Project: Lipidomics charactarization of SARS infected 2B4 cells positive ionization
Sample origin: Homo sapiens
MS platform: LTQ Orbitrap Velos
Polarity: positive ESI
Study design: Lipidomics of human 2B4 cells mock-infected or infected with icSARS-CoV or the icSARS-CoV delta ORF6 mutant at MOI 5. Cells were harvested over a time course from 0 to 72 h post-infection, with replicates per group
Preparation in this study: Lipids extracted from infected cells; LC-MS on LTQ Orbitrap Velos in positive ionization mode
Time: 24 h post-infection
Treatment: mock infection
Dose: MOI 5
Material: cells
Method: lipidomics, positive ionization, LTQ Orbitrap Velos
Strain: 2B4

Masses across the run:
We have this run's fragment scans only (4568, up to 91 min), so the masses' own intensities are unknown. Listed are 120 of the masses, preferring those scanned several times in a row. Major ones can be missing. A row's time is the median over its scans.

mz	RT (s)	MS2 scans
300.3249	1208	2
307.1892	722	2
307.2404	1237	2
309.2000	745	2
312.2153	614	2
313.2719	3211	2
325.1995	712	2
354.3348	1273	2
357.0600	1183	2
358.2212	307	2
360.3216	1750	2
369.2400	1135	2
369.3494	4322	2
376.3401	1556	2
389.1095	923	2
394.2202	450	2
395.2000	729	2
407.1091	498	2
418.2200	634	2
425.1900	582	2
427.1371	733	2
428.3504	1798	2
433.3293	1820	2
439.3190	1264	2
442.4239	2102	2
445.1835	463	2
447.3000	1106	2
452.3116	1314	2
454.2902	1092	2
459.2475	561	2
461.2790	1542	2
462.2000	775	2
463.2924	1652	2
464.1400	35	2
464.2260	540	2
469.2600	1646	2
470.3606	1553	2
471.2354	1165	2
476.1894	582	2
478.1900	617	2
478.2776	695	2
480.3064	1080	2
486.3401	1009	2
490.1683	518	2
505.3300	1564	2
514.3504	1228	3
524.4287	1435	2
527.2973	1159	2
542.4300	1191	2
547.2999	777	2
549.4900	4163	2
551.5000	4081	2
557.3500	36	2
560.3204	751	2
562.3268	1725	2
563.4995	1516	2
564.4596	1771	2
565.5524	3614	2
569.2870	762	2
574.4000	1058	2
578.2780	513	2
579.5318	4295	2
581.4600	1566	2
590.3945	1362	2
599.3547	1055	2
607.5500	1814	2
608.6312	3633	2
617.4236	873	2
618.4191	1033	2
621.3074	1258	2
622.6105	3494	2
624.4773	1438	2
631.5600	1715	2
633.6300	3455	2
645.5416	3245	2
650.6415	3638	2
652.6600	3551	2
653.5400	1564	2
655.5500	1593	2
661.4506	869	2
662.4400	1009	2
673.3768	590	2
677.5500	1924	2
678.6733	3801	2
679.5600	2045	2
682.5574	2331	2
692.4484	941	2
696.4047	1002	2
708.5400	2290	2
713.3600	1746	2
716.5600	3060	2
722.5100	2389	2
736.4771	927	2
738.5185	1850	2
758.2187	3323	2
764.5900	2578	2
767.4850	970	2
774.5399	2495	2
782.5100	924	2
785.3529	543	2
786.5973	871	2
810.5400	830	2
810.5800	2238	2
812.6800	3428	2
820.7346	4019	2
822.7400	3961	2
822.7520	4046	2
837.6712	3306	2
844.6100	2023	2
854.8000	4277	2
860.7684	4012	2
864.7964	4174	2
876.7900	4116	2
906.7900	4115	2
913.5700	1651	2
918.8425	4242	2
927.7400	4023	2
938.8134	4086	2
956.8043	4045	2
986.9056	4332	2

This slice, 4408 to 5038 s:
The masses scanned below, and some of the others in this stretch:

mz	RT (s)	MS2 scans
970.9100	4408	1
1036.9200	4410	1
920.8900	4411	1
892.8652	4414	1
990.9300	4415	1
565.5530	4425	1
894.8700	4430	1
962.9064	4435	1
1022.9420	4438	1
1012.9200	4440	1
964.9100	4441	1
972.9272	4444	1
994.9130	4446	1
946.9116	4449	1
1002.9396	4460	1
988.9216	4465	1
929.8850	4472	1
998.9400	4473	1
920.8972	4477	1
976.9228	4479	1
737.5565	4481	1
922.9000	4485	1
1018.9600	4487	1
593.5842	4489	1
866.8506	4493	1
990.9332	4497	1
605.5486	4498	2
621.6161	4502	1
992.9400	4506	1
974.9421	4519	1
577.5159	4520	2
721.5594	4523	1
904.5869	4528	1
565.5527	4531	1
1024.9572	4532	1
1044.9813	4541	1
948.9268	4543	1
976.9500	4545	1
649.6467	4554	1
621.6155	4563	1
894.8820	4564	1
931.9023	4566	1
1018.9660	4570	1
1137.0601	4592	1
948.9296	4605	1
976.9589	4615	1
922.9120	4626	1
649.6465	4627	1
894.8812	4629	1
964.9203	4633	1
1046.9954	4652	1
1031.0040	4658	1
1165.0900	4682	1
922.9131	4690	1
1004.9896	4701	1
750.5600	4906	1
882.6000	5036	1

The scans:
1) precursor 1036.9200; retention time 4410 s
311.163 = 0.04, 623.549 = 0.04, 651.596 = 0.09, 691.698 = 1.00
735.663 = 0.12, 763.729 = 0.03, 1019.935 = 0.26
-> Tentative composition C67H122NO6+. (p = 0.72). Class: Glycerolipids.
Peak formulas, by exact mass: m/z 691.698 C49H89N+• | m/z 735.663 C50H87O3+

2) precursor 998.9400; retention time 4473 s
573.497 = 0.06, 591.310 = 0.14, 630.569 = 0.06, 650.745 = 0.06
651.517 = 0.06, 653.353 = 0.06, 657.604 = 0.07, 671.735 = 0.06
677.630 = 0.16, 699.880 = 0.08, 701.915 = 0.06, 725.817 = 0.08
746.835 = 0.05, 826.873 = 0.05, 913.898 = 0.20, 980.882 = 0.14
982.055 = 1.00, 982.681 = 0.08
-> Tentative composition C65H124NO5+. Another ion of the same compound would help confirm this. Some main peaks are unassigned, so the spectrum may be mixed.

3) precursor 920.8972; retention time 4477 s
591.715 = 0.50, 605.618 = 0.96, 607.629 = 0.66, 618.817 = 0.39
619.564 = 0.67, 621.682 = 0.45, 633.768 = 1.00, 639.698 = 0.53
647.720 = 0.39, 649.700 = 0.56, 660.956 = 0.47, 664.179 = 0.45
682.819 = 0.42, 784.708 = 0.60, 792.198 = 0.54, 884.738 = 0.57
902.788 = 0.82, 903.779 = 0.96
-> Tentative composition C59H118NO5+. This scan alone may not settle the call.

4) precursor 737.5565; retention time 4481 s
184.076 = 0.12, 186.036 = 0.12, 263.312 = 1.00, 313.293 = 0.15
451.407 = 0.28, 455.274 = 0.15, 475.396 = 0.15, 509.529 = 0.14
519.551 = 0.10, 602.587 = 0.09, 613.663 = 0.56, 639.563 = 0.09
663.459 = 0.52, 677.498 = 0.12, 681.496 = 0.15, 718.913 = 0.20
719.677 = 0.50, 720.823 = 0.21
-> Neutral losses: C4H8 to 681.496.

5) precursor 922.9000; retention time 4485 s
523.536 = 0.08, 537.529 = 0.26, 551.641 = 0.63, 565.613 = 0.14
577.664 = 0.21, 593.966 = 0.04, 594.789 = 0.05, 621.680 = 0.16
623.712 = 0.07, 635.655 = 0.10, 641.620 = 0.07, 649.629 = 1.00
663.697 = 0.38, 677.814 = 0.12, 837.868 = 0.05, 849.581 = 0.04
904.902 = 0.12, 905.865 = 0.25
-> Tentative composition C59H118NO5+. The selected precursor is its M+2 isotope peak.

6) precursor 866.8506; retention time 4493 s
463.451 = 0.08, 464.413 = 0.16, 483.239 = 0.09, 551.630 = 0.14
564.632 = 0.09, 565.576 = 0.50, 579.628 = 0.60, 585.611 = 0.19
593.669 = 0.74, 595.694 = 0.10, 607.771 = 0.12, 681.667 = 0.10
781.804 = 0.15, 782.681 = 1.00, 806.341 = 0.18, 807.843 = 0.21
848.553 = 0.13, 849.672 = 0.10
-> Tentative composition C55H112NO5+. This scan alone may not settle the call.

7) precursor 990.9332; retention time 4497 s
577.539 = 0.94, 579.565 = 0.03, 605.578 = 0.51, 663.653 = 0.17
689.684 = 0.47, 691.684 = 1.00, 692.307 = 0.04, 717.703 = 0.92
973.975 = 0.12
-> Tentative composition C63H124NO6+. This scan alone may not settle the call.

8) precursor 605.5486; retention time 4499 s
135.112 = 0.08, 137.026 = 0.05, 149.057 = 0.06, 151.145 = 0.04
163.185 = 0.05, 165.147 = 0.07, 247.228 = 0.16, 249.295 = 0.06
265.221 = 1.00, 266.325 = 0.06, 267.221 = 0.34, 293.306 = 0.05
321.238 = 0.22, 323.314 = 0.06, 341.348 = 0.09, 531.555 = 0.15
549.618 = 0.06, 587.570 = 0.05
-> Tentative composition C39H73O4+.

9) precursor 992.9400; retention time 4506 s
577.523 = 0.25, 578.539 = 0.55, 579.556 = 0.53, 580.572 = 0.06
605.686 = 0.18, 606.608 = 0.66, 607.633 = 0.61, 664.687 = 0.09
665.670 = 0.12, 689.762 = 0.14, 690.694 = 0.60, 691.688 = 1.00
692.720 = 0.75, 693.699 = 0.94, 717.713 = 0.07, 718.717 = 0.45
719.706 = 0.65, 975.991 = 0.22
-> Tentative composition C63H124NO6+. The selected precursor is its M+2 isotope peak.

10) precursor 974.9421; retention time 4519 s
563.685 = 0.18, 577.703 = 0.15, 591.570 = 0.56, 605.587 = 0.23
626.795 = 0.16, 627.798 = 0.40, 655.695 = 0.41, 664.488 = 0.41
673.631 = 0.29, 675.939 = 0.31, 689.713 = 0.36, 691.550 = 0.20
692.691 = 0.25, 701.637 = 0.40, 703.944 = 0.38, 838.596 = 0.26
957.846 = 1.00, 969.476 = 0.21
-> Tentative composition C63H124NO5+. This scan alone may not settle the call.

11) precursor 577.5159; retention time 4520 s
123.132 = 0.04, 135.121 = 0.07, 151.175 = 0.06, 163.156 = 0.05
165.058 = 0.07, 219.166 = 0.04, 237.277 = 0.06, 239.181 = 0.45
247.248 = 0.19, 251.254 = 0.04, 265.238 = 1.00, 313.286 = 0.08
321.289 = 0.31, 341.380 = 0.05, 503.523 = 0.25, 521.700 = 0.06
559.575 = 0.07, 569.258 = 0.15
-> Tentative composition C37H69O4+. This scan alone may not settle the call.

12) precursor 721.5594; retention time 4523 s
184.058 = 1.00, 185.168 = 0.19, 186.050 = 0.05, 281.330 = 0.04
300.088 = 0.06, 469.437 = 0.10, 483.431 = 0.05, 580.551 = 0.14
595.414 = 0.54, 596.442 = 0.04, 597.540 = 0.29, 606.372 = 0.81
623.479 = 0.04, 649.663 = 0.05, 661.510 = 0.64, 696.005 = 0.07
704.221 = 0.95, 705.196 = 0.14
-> Tentative composition C42H78N2O5P+. This scan alone may not settle the call. Some main peaks are unassigned, so the spectrum may be mixed.

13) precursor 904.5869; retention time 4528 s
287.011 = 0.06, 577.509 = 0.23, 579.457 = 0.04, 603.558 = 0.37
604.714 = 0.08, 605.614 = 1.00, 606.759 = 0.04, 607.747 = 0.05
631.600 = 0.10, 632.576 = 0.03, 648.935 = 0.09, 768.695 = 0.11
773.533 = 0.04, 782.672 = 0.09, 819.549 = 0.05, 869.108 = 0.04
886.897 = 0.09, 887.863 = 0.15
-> A weak lead: PI 38:4, C47H83O13P, [M+NH4]+. (p = 0.58).
Peak formulas, by exact mass: m/z 579.457 C35H63O6+ | m/z 631.600 C42H79O3+

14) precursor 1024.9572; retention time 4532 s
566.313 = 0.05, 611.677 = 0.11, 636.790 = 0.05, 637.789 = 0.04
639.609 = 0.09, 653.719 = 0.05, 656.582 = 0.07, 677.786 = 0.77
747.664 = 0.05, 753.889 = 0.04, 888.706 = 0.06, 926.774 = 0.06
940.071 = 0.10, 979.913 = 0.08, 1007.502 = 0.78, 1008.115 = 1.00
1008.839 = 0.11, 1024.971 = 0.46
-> Tentative composition C67H126NO5+. This scan alone may not settle the call. Some main peaks are unassigned, so the spectrum may be mixed.

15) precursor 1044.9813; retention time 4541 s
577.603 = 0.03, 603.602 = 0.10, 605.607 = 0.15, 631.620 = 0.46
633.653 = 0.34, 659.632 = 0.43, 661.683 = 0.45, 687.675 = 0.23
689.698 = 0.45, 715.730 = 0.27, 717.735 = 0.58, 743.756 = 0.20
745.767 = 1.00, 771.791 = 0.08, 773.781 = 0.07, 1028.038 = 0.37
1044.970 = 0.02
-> Tentative composition C67H130NO6+. This scan alone may not settle the call. (p = 0.73).
Peak formulas, by exact mass: m/z 633.653 C43H85O2+ | m/z 659.632 C44H83O3+ | m/z 661.683 C45H89O2+ | m/z 715.730 C49H95O2+ | m/z 771.791 C53H103O2+

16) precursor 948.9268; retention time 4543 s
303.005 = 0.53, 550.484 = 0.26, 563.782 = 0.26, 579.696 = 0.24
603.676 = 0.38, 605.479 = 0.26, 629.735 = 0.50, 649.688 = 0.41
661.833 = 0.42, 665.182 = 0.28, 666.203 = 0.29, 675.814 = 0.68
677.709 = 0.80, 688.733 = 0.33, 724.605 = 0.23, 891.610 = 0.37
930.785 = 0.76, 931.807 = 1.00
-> Tentative composition C61H122NO5+. This scan alone may not settle the call.

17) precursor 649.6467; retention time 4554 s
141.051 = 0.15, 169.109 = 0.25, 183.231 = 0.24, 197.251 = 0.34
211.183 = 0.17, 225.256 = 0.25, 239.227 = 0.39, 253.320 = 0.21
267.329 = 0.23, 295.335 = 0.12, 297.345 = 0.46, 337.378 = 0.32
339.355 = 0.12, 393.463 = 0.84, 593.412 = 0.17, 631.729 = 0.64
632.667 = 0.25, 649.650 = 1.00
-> Tentative composition C43H85O3+. This scan alone may not settle the call. Some main peaks are unassigned, so the spectrum may be mixed.

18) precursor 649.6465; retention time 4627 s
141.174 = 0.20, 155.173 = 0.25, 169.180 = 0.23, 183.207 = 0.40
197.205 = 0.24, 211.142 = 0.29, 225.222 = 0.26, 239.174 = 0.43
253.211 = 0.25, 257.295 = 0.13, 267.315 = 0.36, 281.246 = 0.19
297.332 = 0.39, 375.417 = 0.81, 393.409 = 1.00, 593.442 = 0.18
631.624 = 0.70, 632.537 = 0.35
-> Tentative composition C43H85O3+. Some main peaks are unassigned, so the spectrum may be mixed.

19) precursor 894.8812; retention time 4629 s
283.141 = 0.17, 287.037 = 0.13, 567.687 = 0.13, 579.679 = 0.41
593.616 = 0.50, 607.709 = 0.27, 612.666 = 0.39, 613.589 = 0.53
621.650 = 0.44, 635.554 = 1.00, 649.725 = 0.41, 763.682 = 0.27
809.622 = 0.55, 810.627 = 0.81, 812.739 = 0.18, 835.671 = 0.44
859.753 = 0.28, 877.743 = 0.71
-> Tentative composition C57H116NO5+. This scan alone may not settle the call. Some main peaks are unassigned, so the spectrum may be mixed.

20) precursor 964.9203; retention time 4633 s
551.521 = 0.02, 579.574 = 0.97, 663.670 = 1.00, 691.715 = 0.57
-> The ion is C61H122NO6+. This scan alone may not settle the call.

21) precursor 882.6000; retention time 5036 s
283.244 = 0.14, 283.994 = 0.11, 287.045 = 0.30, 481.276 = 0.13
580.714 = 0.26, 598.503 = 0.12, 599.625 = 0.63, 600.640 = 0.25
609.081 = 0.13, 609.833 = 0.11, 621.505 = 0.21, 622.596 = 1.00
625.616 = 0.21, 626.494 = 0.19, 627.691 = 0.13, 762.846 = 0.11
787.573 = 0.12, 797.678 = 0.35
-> Tentative composition C45H89NO13P+. Another ion of the same compound would help confirm this.

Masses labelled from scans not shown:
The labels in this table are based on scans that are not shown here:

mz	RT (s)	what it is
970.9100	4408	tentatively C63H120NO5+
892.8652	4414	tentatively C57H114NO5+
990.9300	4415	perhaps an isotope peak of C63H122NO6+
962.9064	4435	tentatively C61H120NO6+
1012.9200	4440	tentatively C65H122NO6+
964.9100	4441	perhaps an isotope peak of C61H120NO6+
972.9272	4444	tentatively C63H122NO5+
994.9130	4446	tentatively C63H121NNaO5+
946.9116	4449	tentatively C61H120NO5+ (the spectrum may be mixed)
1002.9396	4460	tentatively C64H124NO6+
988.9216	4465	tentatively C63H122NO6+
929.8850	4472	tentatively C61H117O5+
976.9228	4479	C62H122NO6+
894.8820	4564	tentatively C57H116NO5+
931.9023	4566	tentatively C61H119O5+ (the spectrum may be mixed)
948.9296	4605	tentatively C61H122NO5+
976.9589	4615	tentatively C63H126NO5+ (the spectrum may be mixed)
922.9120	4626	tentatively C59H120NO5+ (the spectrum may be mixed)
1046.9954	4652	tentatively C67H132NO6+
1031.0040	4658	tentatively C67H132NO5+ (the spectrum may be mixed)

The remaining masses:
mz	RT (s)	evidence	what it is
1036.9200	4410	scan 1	tentatively C67H122NO6+
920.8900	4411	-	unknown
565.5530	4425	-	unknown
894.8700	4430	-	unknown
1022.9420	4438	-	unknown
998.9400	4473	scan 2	tentatively C65H124NO5+ (the spectrum may be mixed)
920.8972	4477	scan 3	tentatively C59H118NO5+
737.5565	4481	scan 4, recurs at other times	unknown (perhaps background, or a peak's tail)
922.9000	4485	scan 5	perhaps an isotope peak of C59H118NO5+
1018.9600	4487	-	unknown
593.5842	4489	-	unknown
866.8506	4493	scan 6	tentatively C55H112NO5+
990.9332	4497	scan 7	tentatively C63H124NO6+
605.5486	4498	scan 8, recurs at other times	tentatively C39H73O4+ (perhaps background, or a peak's tail)
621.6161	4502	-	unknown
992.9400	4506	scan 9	perhaps an isotope peak of C63H124NO6+
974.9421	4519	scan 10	tentatively C63H124NO5+
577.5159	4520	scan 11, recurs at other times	tentatively C37H69O4+ (perhaps background, or a peak's tail)
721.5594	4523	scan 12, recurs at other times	tentatively C42H78N2O5P+ (the spectrum may be mixed) (perhaps background, or a peak's tail)
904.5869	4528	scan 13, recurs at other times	tentatively PI 38:4, C47H83O13P [M+NH4]+ (perhaps background, or a peak's tail)
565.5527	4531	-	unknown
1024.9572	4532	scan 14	tentatively C67H126NO5+ (the spectrum may be mixed)
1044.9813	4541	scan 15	tentatively C67H130NO6+
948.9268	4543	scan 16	tentatively C61H122NO5+
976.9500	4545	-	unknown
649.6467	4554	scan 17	tentatively C43H85O3+ (the spectrum may be mixed)
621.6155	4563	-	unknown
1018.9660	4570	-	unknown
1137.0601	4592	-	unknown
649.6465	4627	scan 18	tentatively C43H85O3+ (the spectrum may be mixed)
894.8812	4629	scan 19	tentatively C57H116NO5+ (the spectrum may be mixed)
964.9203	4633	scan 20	probably C61H122NO6+
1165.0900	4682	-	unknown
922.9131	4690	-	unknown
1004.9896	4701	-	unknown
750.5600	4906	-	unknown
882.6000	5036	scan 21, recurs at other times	tentatively C45H89NO13P+ (perhaps background, or a peak's tail)